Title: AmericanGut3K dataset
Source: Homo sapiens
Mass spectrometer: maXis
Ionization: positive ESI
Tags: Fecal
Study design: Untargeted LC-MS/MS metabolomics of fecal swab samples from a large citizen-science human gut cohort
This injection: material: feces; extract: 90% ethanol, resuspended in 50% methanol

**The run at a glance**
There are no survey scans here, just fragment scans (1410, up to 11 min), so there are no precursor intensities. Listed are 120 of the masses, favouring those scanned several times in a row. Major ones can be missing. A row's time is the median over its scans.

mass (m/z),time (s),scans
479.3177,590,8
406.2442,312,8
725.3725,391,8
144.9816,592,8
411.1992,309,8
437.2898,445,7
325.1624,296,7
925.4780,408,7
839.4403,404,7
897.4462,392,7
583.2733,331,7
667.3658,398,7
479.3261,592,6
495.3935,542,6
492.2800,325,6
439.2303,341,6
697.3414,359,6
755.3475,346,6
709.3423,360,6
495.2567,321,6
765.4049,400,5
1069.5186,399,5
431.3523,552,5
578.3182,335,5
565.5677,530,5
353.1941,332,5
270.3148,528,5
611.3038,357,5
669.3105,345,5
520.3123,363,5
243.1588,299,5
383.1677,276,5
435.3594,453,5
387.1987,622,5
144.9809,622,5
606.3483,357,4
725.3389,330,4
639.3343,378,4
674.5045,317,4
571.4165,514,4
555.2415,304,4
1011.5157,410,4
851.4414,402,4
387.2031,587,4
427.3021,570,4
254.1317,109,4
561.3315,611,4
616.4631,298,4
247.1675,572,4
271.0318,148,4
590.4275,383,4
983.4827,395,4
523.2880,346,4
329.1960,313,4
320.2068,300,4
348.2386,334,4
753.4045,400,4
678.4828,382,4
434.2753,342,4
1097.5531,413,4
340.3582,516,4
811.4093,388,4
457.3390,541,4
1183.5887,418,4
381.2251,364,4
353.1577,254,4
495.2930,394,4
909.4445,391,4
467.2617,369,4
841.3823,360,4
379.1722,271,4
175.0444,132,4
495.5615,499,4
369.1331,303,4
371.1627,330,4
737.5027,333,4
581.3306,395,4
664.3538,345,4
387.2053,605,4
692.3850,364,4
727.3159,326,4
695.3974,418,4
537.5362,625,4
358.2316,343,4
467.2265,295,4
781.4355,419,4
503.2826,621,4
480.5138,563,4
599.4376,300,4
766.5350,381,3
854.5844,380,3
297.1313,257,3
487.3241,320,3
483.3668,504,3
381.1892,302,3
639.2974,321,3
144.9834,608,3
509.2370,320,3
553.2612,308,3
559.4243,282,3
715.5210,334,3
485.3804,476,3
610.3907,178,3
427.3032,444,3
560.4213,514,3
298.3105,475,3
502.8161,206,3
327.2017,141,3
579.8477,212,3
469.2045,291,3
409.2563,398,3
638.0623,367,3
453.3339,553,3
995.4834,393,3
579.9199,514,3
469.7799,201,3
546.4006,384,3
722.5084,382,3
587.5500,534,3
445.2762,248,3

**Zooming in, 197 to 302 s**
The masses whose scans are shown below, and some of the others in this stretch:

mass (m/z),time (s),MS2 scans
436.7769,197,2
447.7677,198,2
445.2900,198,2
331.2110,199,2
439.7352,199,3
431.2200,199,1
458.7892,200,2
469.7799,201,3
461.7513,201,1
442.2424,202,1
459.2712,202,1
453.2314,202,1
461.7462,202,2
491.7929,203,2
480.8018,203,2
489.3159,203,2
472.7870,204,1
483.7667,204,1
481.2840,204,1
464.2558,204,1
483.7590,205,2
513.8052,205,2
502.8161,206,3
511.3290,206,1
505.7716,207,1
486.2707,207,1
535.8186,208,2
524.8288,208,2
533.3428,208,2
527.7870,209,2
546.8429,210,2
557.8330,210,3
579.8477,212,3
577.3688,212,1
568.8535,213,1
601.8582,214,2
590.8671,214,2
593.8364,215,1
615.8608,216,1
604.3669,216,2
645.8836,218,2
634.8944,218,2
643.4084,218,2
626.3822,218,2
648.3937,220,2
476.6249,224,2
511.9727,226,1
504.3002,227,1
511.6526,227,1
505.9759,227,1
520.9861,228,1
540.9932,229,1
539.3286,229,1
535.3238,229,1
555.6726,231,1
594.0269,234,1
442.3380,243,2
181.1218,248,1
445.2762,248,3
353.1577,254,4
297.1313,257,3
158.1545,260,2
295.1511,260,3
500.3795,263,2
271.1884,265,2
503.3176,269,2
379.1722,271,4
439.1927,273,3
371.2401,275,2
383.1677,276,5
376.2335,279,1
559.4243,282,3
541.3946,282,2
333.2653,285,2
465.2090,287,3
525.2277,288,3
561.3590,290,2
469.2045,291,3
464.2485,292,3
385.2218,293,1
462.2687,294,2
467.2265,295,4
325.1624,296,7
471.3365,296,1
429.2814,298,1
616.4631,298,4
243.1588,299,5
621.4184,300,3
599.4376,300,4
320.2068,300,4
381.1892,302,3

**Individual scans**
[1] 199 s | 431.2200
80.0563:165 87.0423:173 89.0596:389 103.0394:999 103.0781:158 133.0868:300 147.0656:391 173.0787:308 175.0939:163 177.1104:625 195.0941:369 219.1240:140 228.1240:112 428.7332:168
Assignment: Fragments with one fitting formula: 103.0394 C4H7O3+, 89.0596 C4H9O2+. Possible markers: 89.0596 (polyethylene glycol unit).

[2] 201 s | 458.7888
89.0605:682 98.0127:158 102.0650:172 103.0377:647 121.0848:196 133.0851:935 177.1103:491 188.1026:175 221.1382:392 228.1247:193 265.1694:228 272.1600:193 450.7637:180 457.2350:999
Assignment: Fragments with one fitting formula: 121.0848 C5H13O3+, 102.0650 C3H8N3O+, 89.0605 C4H9O2+. Possible markers: 89.0605 (polyethylene glycol unit).

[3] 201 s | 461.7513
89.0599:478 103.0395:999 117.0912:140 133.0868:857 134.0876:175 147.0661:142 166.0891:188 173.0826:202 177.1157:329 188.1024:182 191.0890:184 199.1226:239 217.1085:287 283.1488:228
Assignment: Fragments with one fitting formula: 117.0912 C6H13O2+, 103.0395 C4H7O3+, 89.0599 C4H9O2+. Possible markers: 89.0599 (polyethylene glycol unit).

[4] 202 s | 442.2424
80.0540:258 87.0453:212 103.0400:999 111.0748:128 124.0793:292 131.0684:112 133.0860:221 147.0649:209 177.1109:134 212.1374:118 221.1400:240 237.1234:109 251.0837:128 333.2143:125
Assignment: Fragments with one fitting formula: 133.0860 C6H13O3+. Possible markers: 133.0860 (polyethylene glycol unit).

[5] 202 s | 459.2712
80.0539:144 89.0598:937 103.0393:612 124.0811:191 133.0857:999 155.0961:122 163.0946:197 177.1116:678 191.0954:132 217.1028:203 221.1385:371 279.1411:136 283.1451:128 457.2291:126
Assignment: [M+H]+ of C20H43O9P; probably CCCCCCCCCCOCCOCCOCCOCCOCCOP(=O)(O)O or a near isomer. Confidence 0.72.
Fragment ions: 221.1385 = C10H21O5+; 177.1116 = C8H17O4+; 133.0857 = C6H13O3+; 103.0393 = C4H7O3+; 89.0598 = C4H9O2+

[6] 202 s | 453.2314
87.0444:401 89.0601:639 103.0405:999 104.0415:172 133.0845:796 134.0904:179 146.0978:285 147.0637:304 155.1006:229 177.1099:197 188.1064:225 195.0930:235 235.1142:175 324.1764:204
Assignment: Tentative composition C20H37O11+. A better scan would help confirm this. Some main peaks are unassigned, so the spectrum may be mixed.

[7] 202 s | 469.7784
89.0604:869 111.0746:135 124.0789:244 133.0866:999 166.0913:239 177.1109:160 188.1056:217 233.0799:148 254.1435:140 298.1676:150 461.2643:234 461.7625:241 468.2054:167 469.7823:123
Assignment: Fragments with one fitting formula: 133.0866 C6H13O3+, 89.0604 C4H9O2+. Possible markers: 133.0866 (polyethylene glycol unit), 89.0604 (polyethylene glycol unit).

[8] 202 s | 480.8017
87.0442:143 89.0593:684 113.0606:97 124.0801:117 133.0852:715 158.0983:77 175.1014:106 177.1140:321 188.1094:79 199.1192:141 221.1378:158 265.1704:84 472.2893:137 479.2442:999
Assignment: Fragments with one fitting formula: 89.0593 C4H9O2+, 87.0442 C4H7O2+. Possible markers: 89.0593 (polyethylene glycol unit).

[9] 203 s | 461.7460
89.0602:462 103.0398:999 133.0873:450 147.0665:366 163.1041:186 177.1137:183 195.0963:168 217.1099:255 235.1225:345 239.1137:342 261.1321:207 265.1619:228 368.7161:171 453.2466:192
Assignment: Fragments with one fitting formula: 103.0398 C4H7O3+, 89.0602 C4H9O2+. Possible markers: 89.0602 (polyethylene glycol unit).

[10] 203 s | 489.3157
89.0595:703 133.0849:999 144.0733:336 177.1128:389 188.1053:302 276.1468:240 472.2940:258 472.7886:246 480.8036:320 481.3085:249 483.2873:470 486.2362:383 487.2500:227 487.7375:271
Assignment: Fragments with one fitting formula: 89.0595 C4H9O2+. Possible markers: 89.0595 (polyethylene glycol unit).

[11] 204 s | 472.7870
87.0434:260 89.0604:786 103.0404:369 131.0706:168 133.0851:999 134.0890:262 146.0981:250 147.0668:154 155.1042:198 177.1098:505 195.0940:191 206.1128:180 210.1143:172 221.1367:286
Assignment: Fragments with one fitting formula: 131.0706 C6H11O3+, 89.0604 C4H9O2+, 87.0434 C4H7O2+. Possible markers: 89.0604 (polyethylene glycol unit).

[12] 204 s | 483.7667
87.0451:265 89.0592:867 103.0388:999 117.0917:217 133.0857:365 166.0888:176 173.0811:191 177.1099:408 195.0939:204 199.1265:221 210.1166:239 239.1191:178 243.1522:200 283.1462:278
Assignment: Fragments with one fitting formula: 117.0917 C6H13O2+, 103.0388 C4H7O3+, 89.0592 C4H9O2+. Possible markers: 89.0592 (polyethylene glycol unit).

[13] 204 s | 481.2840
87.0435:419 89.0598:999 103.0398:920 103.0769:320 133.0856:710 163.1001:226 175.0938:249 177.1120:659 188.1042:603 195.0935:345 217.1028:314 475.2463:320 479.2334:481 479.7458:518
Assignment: Fragments with one fitting formula: 103.0398 C4H7O3+, 89.0598 C4H9O2+, 87.0435 C4H7O2+. Possible markers: 89.0598 (polyethylene glycol unit).

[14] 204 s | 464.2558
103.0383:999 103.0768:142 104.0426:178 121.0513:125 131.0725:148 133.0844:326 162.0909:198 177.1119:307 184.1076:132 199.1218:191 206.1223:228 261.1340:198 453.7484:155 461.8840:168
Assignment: Fragments with one fitting formula: 103.0383 C4H7O3+.

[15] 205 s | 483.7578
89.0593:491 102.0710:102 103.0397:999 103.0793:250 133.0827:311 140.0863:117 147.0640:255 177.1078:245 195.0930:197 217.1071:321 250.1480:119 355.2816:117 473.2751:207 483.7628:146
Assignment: Fragments with one fitting formula: 103.0397 C4H7O3+, 89.0593 C4H9O2+. Possible markers: 89.0593 (polyethylene glycol unit).

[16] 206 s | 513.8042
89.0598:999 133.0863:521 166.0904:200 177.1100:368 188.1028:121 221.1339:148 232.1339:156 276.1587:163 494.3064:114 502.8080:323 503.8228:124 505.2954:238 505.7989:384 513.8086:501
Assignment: Fragments with one fitting formula: 133.0863 C6H13O3+, 89.0598 C4H9O2+. Possible markers: 133.0863 (polyethylene glycol unit), 89.0598 (polyethylene glycol unit).

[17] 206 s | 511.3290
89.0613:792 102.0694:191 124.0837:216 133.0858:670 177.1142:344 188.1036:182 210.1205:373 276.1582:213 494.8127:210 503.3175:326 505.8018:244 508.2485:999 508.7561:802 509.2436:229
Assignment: Tentative composition C28H47O8+. A better scan would help confirm this. Some main peaks are unassigned, so the spectrum may be mixed.

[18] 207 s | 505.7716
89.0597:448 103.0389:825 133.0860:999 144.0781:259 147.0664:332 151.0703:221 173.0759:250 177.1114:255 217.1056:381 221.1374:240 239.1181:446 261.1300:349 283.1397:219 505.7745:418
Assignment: Fragments with one fitting formula: 133.0860 C6H13O3+, 103.0389 C4H7O3+, 89.0597 C4H9O2+. Possible markers: 133.0860 (polyethylene glycol unit), 89.0597 (polyethylene glycol unit).

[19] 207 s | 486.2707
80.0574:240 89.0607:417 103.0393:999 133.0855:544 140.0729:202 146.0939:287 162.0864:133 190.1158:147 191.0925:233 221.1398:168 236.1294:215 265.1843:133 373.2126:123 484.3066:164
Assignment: Fragments with one fitting formula: 103.0393 C4H7O3+.

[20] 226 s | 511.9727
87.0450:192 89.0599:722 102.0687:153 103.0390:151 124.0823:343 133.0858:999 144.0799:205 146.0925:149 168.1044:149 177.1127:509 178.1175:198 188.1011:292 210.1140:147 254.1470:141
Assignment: Fragments with one fitting formula: 144.0799 C10H10N+, 103.0390 C4H7O3+, 89.0599 C4H9O2+. Possible markers: 89.0599 (polyethylene glycol unit).

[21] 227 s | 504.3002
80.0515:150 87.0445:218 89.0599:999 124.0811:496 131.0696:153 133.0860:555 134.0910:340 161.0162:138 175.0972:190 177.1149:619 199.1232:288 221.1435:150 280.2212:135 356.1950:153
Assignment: Tentative composition C21H46NO12+. A better scan would help confirm this.

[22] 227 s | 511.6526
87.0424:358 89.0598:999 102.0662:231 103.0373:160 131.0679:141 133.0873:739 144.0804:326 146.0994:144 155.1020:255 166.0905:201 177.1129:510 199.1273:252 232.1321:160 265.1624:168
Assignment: Fragments with one fitting formula: 144.0804 C10H10N+, 89.0598 C4H9O2+. Possible markers: 89.0598 (polyethylene glycol unit).

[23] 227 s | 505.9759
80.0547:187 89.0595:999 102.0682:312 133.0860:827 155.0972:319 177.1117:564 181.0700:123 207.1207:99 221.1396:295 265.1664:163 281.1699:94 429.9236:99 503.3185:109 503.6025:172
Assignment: Fragments with one fitting formula: 133.0860 C6H13O3+, 89.0595 C4H9O2+. Possible markers: 133.0860 (polyethylene glycol unit), 89.0595 (polyethylene glycol unit).

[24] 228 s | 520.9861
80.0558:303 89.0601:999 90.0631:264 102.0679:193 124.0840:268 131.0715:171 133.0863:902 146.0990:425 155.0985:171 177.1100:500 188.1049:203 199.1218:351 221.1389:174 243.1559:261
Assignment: Fragments with one fitting formula: 133.0863 C6H13O3+, 89.0601 C4H9O2+. Possible markers: 133.0863 (polyethylene glycol unit), 89.0601 (polyethylene glycol unit).

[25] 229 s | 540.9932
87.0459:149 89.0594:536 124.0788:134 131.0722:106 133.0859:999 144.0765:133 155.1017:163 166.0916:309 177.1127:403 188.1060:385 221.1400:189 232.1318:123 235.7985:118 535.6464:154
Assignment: Fragments with one fitting formula: 133.0859 C6H13O3+, 89.0594 C4H9O2+. Possible markers: 133.0859 (polyethylene glycol unit), 89.0594 (polyethylene glycol unit).

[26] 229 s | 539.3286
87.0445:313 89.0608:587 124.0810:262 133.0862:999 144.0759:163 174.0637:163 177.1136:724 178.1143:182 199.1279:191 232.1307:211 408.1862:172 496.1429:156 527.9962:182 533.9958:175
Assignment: Fragments with one fitting formula: 144.0759 C5H10N3O2+, 133.0862 C6H13O3+, 87.0445 C4H7O2+. Possible markers: 133.0862 (polyethylene glycol unit).

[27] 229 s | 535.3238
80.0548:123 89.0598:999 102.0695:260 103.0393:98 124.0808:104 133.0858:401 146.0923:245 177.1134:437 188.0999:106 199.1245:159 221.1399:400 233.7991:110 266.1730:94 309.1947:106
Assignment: Fragments with one fitting formula: 103.0393 C4H7O3+, 89.0598 C4H9O2+. Possible markers: 89.0598 (polyethylene glycol unit).

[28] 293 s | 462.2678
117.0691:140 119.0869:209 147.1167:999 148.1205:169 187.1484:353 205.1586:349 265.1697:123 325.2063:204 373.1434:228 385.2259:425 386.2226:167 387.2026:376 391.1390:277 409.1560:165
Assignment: Tentative composition C22H40NO9+. A better scan would help confirm this.

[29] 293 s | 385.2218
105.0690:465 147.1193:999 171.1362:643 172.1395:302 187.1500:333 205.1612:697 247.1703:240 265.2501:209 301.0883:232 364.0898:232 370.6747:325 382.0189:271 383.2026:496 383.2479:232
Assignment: Tentative composition C20H33O7+. Some main peaks are unassigned, so the spectrum may be mixed.

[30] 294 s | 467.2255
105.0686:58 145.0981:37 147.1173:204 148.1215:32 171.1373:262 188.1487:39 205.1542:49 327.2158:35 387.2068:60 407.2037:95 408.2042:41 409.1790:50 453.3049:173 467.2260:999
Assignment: Tentative composition C22H36NaO9+. A better scan would help confirm this. Confidence 0.75.
Fragment ions: 467.2260 = precursor; 407.2037 = C20H32NaO7+; 327.2158 = C18H31O5+; 171.1373 = C10H19O2+; 147.1173 = C11H15+

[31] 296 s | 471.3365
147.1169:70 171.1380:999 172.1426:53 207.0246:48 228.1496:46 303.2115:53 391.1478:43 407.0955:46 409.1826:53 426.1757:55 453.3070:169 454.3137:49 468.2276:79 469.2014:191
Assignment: Fragments with one fitting formula: 171.1380 C10H19O2+, 147.1169 C11H15+.

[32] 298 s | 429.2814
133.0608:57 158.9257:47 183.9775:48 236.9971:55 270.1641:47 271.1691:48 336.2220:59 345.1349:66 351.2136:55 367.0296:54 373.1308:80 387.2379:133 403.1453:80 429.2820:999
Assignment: Tentative composition C21H42NaO7+. This ion alone may not settle the call.

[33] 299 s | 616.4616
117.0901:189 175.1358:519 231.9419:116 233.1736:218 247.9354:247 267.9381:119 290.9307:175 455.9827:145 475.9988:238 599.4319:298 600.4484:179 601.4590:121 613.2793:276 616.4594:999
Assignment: Tentative composition C30H66NO11+. A better scan would help confirm this.

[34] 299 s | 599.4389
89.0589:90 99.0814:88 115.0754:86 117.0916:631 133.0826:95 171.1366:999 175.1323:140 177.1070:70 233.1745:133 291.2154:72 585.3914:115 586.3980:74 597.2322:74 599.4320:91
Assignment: Tentatively PPG (10), CC(O)COC(C)COC(C)COC(C)COC(C)COC(C)COC(C)COC(C)COC(C)COC(C)CO or a related isomer (C30H62O11, [M+H]+). A better scan would help confirm this. Confidence 0.69.
Fragment ions: 599.4320 = precursor; 291.2154 = C15H31O5+; 233.1745 = C12H25O4+; 175.1323 = C9H19O3+; 171.1366 = C10H19O2+; 117.0916 = C6H13O2+; 115.0754 = C6H11O2+; 89.0589 = C4H9O2+
Ranked candidates for C30H62O11 [M+H]+: PPG (10), CC(O)COC(C)COC(C)COC(C)COC(C)COC(C)COC(C)COC(C)COC(C)COC(C)CO 0.46; CC(O)COC(C)COC(C)COC(C)COC(C)COCC(C)OCC(C)OCC(C)OCC(C)OCC(C)O 0.16; not listed 0.38

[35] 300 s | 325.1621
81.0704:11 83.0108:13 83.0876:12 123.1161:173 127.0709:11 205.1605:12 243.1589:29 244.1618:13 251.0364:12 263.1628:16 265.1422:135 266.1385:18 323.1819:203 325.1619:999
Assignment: C15H26NaO6+; most likely C15H26O6 as [M+Na]+. No structure assigned. Confidence 0.95.
Fragment ions: 325.1619 = precursor; 265.1422 = C15H21O4+; 263.1628 = C14H24NaO3+; 243.1589 = C13H23O4+; 123.1161 = C9H15+; 83.0108 = C2H4NaO2+; 81.0704 = C6H9+
Ranked candidates for C15H26O6 [M+Na]+: 2,2-bis(acetyloxymethyl)heptyl acetate, CCCCCC(COC(C)=O)(COC(C)=O)COC(C)=O 0.08; (3,6-diacetyloxy-2,4-dimethylheptyl) acetate, CC(=O)OCC(C)C(OC(C)=O)C(C)CC(C)OC(C)=O 0.08; not listed 0.84

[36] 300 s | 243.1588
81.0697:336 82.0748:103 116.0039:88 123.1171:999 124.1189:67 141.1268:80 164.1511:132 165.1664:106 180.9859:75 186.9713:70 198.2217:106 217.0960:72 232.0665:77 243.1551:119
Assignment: Tentative composition C13H23O4+. Confidence 0.68.
Fragment ions: 141.1268 = C9H17O+; 123.1171 = C9H15+; 81.0697 = C6H9+
Ranked candidates for C13H22O4 [M+H]+: COC(=O)C1(C)CCC(C(=O)OC)(C(C)C)C1 0.17; not listed 0.83

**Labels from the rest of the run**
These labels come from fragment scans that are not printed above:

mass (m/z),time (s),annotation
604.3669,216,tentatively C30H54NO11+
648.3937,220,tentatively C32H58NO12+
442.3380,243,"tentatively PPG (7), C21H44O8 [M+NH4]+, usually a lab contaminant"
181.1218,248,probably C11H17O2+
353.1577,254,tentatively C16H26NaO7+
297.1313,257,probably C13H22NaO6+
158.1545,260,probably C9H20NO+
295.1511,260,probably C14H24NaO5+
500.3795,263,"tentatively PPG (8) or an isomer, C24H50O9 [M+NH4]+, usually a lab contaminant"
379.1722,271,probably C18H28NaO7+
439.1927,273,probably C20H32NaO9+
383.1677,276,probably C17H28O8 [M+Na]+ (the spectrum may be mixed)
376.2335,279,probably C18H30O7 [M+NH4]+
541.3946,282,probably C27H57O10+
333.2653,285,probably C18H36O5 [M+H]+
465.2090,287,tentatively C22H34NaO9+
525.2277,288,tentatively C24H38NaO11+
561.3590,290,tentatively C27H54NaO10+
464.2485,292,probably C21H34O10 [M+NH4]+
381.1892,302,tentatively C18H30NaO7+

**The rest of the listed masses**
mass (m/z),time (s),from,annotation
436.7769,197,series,"probably an ethoxylated polymer, in a series with steps of C2H4O"
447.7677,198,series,"probably an ethoxylated polymer, in a series with steps of C2H4O"
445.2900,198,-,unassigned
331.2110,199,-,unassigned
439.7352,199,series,"probably an ethoxylated polymer, in a series with steps of C2H4O"
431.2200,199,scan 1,unassigned
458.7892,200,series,"probably an ethoxylated polymer, in a series with steps of C2H4O"
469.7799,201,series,"probably an ethoxylated polymer, in a series with steps of C2H4O"
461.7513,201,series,"probably an ethoxylated polymer, in a series with steps of C2H4O"
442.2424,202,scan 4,unassigned
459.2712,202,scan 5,"likely CCCCCCCCCCOCCOCCOCCOCCOCCOP(=O)(O)O or an isomer, C20H43O9P [M+H]+, usually a lab contaminant"
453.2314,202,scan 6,tentatively C20H37O11+ (the spectrum may be mixed)
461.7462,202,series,"probably an ethoxylated polymer, in a series with steps of C2H4O"
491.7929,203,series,"probably an ethoxylated polymer, in a series with steps of C2H4O"
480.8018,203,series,"probably an ethoxylated polymer, in a series with steps of C2H4O"
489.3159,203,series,"probably an ethoxylated polymer, in a series with steps of C2H4O"
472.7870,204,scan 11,unassigned
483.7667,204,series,"probably an ethoxylated polymer, in a series with steps of C2H4O"
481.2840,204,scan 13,unassigned
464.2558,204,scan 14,unassigned
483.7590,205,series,"probably an ethoxylated polymer, in a series with steps of C2H4O"
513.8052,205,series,"probably an ethoxylated polymer, in a series with steps of C2H4O"
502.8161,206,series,"probably an ethoxylated polymer, in a series with steps of C2H4O"
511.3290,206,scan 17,"tentatively C28H47O8+ (the spectrum may be mixed), in a PEG-type series, so probably a contaminant"
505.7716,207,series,"probably an ethoxylated polymer, in a series with steps of C2H4O"
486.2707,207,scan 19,unassigned
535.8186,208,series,"probably an ethoxylated polymer, in a series with steps of C2H4O"
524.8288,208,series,"probably an ethoxylated polymer, in a series with steps of C2H4O"
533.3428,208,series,"probably an ethoxylated polymer, in a series with steps of C2H4O"
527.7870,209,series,"probably an ethoxylated polymer, in a series with steps of C2H4O"
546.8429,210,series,"probably an ethoxylated polymer, in a series with steps of C2H4O"
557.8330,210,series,"probably an ethoxylated polymer, in a series with steps of C2H4O"
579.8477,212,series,"probably an ethoxylated polymer, in a series with steps of C2H4O"
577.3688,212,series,"probably an ethoxylated polymer, in a series with steps of C2H4O"
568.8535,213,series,"probably an ethoxylated polymer, in a series with steps of C2H4O"
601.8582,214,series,"probably an ethoxylated polymer, in a series with steps of C2H4O"
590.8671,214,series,"probably an ethoxylated polymer, in a series with steps of C2H4O"
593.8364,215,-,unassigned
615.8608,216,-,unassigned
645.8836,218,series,"probably an ethoxylated polymer, in a series with steps of C2H4O"
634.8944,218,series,"probably an ethoxylated polymer, in a series with steps of C2H4O"
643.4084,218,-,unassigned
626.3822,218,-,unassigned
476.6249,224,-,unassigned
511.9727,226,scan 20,unassigned
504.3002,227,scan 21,tentatively C21H46NO12+
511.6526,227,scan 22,unassigned
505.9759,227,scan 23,unassigned
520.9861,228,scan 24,unassigned
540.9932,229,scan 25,unassigned
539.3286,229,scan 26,unassigned
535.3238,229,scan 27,unassigned
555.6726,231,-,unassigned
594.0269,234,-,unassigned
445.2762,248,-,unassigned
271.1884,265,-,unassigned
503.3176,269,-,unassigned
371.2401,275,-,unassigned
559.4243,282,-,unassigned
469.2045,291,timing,probably [M+Na]+ of the molecule that gives 464.2485 (C21H34O10)
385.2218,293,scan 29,tentatively C20H33O7+ (the spectrum may be mixed)
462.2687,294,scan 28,tentatively C22H40NO9+
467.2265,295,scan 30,tentatively C22H36NaO9+
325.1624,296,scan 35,probably C15H26O6 [M+Na]+
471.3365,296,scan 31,unassigned
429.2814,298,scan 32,tentatively C21H42NaO7+
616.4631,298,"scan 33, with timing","probably [M+NH4]+ of the molecule that gives 599.4376 (tentatively PPG (10) or an isomer), usually a lab contaminant"
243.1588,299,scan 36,tentatively C13H23O4+
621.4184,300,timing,"probably [M+Na]+ of the molecule that gives 599.4376 (tentatively PPG (10) or an isomer), usually a lab contaminant"
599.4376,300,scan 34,"tentatively PPG (10) or an isomer, C30H62O11 [M+H]+, usually a lab contaminant"
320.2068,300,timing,probably [M+NH4]+ of the molecule that gives 325.1624 (C15H26O6)

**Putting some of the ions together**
- At 292 s, 2 masses probably come from one molecule, C21H34O10: 464.2485 [M+NH4]+ and 469.2045 [M+Na]+.
- At 296 s, 2 masses probably come from one molecule, C15H26O6: 325.1624 [M+Na]+ and 320.2068 [M+NH4]+.
- At 300 s, 3 masses probably come from one molecule, tentatively PPG (10) or an isomer (C30H62O11), usually a lab contaminant: 599.4376 [M+H]+, 621.4184 [M+Na]+ and 616.4631 [M+NH4]+.